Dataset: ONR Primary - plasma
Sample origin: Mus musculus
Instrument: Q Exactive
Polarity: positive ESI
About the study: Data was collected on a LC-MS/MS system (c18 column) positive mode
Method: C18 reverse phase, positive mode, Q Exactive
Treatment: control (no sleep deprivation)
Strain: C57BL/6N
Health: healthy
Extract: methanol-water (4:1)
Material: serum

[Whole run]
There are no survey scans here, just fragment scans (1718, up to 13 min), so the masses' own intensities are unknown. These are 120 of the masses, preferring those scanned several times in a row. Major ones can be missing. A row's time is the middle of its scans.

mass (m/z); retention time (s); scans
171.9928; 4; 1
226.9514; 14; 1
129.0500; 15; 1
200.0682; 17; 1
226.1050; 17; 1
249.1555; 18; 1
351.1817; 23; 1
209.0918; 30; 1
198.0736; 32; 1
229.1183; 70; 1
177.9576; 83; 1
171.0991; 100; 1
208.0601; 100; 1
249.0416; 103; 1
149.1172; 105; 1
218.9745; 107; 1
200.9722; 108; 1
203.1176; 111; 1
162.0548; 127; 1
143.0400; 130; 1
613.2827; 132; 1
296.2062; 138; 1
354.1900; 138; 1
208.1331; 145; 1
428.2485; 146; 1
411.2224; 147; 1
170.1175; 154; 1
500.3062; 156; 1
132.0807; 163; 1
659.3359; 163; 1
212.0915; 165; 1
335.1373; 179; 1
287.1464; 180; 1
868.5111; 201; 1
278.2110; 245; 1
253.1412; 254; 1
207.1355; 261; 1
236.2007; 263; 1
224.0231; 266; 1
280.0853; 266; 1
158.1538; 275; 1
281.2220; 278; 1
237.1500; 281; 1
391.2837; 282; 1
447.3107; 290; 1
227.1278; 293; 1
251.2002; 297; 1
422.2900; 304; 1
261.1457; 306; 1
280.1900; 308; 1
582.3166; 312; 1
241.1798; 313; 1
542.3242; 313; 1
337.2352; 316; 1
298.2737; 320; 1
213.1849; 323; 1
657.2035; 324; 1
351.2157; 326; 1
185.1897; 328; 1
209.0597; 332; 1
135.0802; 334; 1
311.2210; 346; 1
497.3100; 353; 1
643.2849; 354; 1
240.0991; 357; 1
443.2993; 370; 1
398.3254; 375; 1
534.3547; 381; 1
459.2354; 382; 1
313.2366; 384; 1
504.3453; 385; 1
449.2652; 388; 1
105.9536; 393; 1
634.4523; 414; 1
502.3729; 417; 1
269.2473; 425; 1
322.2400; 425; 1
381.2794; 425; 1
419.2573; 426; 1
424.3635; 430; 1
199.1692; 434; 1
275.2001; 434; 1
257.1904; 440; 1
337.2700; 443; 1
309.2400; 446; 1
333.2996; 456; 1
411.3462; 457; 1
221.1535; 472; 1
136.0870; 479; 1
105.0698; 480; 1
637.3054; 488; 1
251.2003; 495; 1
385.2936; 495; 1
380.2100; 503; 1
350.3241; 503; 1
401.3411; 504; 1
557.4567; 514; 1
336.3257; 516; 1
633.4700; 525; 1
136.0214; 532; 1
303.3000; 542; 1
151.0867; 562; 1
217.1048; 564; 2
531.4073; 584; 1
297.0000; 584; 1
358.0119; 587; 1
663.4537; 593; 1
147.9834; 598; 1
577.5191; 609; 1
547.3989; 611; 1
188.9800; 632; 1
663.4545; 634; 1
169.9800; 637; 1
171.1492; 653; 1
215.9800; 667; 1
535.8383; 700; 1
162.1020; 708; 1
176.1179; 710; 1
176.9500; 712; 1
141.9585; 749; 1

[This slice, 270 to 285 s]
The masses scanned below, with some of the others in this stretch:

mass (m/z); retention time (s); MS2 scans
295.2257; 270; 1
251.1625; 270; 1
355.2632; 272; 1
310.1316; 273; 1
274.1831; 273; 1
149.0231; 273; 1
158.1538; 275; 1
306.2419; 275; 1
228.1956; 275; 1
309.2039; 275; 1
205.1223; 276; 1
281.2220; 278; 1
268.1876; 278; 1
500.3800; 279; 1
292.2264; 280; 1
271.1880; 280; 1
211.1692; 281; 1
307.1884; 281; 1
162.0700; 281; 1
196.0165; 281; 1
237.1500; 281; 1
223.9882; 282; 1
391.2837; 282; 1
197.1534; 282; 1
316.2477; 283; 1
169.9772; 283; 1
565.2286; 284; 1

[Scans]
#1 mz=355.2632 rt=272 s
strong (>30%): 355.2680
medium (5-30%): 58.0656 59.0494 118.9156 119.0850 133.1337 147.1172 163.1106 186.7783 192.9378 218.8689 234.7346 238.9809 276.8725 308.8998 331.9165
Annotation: Low-mass fragments fit 147.1172 C11H15+, 133.1337 C6H17N2O+, 119.0850 C9H11+, 59.0494 C3H7O+, 58.0656 C3H8N+. No formula scored well. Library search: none.

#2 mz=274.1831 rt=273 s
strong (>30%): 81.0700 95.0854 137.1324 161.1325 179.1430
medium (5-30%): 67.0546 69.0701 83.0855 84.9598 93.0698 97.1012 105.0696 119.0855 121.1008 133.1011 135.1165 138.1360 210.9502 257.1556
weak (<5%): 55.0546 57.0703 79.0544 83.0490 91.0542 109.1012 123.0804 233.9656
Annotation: Ion formula C14H28NO2S+; adduct and structure open.
Assigned peaks: 67.0546 C5H7+; 69.0701 C5H9+; 81.0700 C6H9+; 83.0855 C6H11+; 93.0698 C7H9+; 95.0854 C7H11+; 97.1012 C7H13+; 105.0696 C8H9+; 119.0855 C9H11+; 121.1008 C9H13+; 133.1011 C10H13+; 135.1165 C10H15+; 137.1324 C10H17+; 161.1325 C12H17+; 179.1430 C12H19O+

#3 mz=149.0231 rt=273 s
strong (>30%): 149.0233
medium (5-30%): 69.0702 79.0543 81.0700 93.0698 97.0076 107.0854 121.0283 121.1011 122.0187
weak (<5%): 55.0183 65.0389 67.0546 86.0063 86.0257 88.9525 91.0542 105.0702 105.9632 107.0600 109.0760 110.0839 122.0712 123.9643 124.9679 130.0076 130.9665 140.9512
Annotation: Ion formula C8H5O3+; adduct and structure open.

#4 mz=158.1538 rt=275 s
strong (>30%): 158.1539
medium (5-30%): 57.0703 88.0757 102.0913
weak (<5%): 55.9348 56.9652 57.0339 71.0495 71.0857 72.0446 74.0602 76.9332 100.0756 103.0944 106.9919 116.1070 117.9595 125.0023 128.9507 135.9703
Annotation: Likely formula C9H19NO ([M+H]+, ion C9H20NO+).
Assigned peaks: 57.0339 C3H5O+; 57.0703 C4H9+; 71.0857 C5H11+; 74.0602 C3H8NO+; 88.0757 C4H10NO+; 102.0913 C5H12NO+; 116.1070 C6H14NO+; 158.1539 C9H20NO+ (precursor)

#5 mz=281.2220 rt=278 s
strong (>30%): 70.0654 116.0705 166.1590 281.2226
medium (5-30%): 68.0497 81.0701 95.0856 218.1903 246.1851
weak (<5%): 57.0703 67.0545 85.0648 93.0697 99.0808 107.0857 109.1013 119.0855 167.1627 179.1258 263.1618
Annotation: Ion formula probably C16H29N2O2+. Likely class: Carboxylic acids and derivatives.
Assigned peaks: 68.0497 C4H6N+; 70.0654 C4H8N+; 81.0701 C6H9+; 95.0856 C7H11+; 116.0705 C5H10NO2+; 166.1590 C11H20N+; 218.1903 C15H24N+; 246.1851 C16H24NO+; 281.2226 C16H29N2O2+ (precursor)

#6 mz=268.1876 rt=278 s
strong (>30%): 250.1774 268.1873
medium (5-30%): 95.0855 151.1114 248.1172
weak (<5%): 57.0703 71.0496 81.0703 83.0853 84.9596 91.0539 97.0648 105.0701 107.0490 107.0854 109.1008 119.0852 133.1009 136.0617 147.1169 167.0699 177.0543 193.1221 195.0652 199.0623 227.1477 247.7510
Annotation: Losses from the precursor: H2O to 250.1774. Low-mass fragments fit 71.0496 C4H7O+. Formula candidates: C13H27NNaO3+, score 0.24. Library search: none.

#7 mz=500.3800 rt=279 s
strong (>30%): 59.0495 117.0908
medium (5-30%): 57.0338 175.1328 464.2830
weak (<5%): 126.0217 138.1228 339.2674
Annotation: [M+NH4]+ of C24H50O9, probably PPG (8), CC(O)COC(C)COC(C)COC(C)COC(C)COC(C)COC(C)COC(C)CO.
Possible structures for C24H50O9 [M+NH4]+ (probability): PPG (8), CC(O)COC(C)COC(C)COC(C)COC(C)COC(C)COC(C)COC(C)CO, p=0.71; CC(O)COC(C)COC(C)COC(C)COCC(C)OCC(C)OCC(C)OCC(C)O, p=0.06; other, p=0.23
Assigned peaks: 57.0338 C3H5O+; 59.0495 C3H7O+; 117.0908 C6H13O2+; 175.1328 C9H19O3+

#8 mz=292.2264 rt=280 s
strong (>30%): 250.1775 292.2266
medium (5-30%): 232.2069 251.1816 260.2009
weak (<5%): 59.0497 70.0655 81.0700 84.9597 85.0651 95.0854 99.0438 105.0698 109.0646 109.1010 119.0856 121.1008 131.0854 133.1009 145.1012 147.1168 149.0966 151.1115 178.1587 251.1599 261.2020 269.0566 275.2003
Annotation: Ion formula probably C18H30NO2+. This scan alone may not settle the call.

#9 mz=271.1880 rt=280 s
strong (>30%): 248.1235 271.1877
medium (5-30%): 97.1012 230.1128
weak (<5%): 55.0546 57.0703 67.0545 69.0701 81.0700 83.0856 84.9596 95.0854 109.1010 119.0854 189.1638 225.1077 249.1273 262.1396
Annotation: Ion formula probably C13H28NaO4+. Another ion of the same compound would help confirm this.

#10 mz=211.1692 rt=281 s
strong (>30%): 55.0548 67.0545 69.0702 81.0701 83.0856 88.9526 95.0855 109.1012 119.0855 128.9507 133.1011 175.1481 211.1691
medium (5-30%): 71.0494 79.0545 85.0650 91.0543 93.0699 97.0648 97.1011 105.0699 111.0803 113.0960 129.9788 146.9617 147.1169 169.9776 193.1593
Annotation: Likely the lipid FA 13:1;O (C13H24O3, [M+H-H2O]+).
Assigned peaks: 55.0548 C4H7+; 67.0545 C5H7+; 69.0702 C5H9+; 71.0494 C4H7O+; 79.0545 C6H7+; 81.0701 C6H9+; 83.0856 C6H11+; 85.0650 C5H9O+; 91.0543 C7H7+; 93.0699 C7H9+; 95.0855 C7H11+; 97.0648 C6H9O+; 97.1011 C7H13+; 105.0699 C8H9+; 109.1012 C8H13+; 111.0803 C7H11O+; 113.0960 C7H13O+; 133.1011 C10H13+; 147.1169 C11H15+; 175.1481 C13H19+; 193.1593 C13H21O+; 211.1691 C13H23O2+ (precursor)

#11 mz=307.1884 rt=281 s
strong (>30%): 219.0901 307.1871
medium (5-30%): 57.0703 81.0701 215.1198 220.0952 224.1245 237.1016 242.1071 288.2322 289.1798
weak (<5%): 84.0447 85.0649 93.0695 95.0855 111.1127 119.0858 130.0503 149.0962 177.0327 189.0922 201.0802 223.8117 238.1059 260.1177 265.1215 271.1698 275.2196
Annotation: Ion formula probably C16H28NaO4+. Another ion of the same compound would help confirm this.

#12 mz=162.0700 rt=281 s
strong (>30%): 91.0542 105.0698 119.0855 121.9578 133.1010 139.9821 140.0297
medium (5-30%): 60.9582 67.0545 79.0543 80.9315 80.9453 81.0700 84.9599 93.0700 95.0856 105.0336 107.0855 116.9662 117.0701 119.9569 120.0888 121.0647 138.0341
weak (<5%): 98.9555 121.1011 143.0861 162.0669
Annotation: Low-mass fragments fit 95.0856 C7H11+, 81.0700 C6H9+, 67.0545 C5H7+. No formula scored well. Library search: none.

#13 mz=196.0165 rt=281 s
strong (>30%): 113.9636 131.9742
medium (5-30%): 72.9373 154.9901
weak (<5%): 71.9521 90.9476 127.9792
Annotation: Reads as inorganic or metal-containing ion.

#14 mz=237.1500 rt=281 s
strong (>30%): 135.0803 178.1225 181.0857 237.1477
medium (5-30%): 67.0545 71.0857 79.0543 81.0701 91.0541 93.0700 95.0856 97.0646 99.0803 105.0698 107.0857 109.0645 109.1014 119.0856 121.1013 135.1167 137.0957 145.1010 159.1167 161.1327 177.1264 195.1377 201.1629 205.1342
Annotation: Ion formula C14H21O3+; adduct and structure open.
Assigned peaks: 67.0545 C5H7+; 71.0857 C5H11+; 79.0543 C6H7+; 81.0701 C6H9+; 91.0541 C7H7+; 93.0700 C7H9+; 95.0856 C7H11+; 97.0646 C6H9O+; 99.0803 C6H11O+; 105.0698 C8H9+; 107.0857 C8H11+; 109.0645 C7H9O+; 109.1014 C8H13+; 119.0856 C9H11+; 121.1013 C9H13+; 135.0803 C9H11O+; 135.1167 C10H15+; 137.0957 C9H13O+; 145.1010 C11H13+; 159.1167 C12H15+; 161.1327 C12H17+; 177.1264 C12H17O+; 181.0857 C10H13O3+; 195.1377 C12H19O2+; 237.1477 C14H21O3+ (precursor)

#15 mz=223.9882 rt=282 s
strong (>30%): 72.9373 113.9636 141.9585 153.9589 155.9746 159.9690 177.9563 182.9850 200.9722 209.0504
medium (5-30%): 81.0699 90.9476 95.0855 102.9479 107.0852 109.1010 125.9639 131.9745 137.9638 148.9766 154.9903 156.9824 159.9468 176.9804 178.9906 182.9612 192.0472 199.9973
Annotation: Reads as inorganic or metal-containing ion.

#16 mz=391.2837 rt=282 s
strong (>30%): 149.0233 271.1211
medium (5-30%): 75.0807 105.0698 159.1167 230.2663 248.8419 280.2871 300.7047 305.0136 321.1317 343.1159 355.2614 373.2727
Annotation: Likely formula C24H38O4 ([M+H]+, ion C24H39O4+).

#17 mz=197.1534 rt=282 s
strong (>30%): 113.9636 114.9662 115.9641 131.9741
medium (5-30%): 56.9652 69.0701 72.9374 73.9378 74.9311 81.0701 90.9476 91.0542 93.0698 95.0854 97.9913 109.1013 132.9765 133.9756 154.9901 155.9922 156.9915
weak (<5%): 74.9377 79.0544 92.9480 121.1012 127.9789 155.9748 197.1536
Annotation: Ion formula probably C12H21O2+. Much of the strong signal is not assigned to this ion.

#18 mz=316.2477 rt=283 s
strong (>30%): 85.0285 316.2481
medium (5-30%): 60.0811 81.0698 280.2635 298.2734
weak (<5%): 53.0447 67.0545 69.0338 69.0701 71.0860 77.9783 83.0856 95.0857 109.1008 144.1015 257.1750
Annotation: CAR 10:0, C17H33NO4, [M+H]+; acylcarnitine by its class-specific fragments.
Assigned peaks: 60.0811 C3H10N+; 81.0698 C6H9+; 83.0856 C6H11+; 85.0285 C4H5O2+; 95.0857 C7H11+; 257.1750 C14H25O4+; 316.2481 C17H34NO4+ (precursor)

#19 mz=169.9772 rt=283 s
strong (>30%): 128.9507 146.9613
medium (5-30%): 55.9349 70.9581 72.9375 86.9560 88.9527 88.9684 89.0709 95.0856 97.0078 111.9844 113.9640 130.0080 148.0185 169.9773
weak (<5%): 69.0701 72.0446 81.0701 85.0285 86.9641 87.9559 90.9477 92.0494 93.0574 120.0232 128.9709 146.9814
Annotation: Reads as inorganic or metal-containing ion.

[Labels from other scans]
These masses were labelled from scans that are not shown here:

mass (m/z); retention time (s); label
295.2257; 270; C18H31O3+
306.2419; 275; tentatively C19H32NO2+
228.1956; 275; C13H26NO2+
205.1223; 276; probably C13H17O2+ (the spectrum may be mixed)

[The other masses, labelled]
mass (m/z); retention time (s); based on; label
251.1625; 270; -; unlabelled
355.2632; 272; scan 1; unlabelled
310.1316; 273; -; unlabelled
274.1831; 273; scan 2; C14H28NO2S+
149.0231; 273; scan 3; probably C8H5O3+
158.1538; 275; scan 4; probably C9H19NO [M+H]+
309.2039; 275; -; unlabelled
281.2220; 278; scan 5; tentatively C16H29N2O2+
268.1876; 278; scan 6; unlabelled
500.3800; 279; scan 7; likely PPG (8), C24H50O9 [M+NH4]+, usually a lab contaminant
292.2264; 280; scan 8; tentatively C18H30NO2+
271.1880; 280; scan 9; tentatively C13H28NaO4+
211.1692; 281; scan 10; likely FA 13:1;O, C13H24O3 [M+H-H2O]+
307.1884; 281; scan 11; tentatively C16H28NaO4+
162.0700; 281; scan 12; unlabelled
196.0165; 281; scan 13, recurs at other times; probably an inorganic or metal-containing ion (perhaps background, or a peak's tail)
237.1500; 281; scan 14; C14H21O3+
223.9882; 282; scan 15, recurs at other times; probably an inorganic or metal-containing ion (perhaps background, or a peak's tail)
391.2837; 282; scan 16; probably C24H38O4 [M+H]+
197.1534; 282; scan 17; tentatively C12H21O2+ (the spectrum may be mixed)
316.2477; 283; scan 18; CAR 10:0, C17H33NO4 [M+H]+
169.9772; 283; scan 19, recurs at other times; probably an inorganic or metal-containing ion (perhaps background, or a peak's tail)
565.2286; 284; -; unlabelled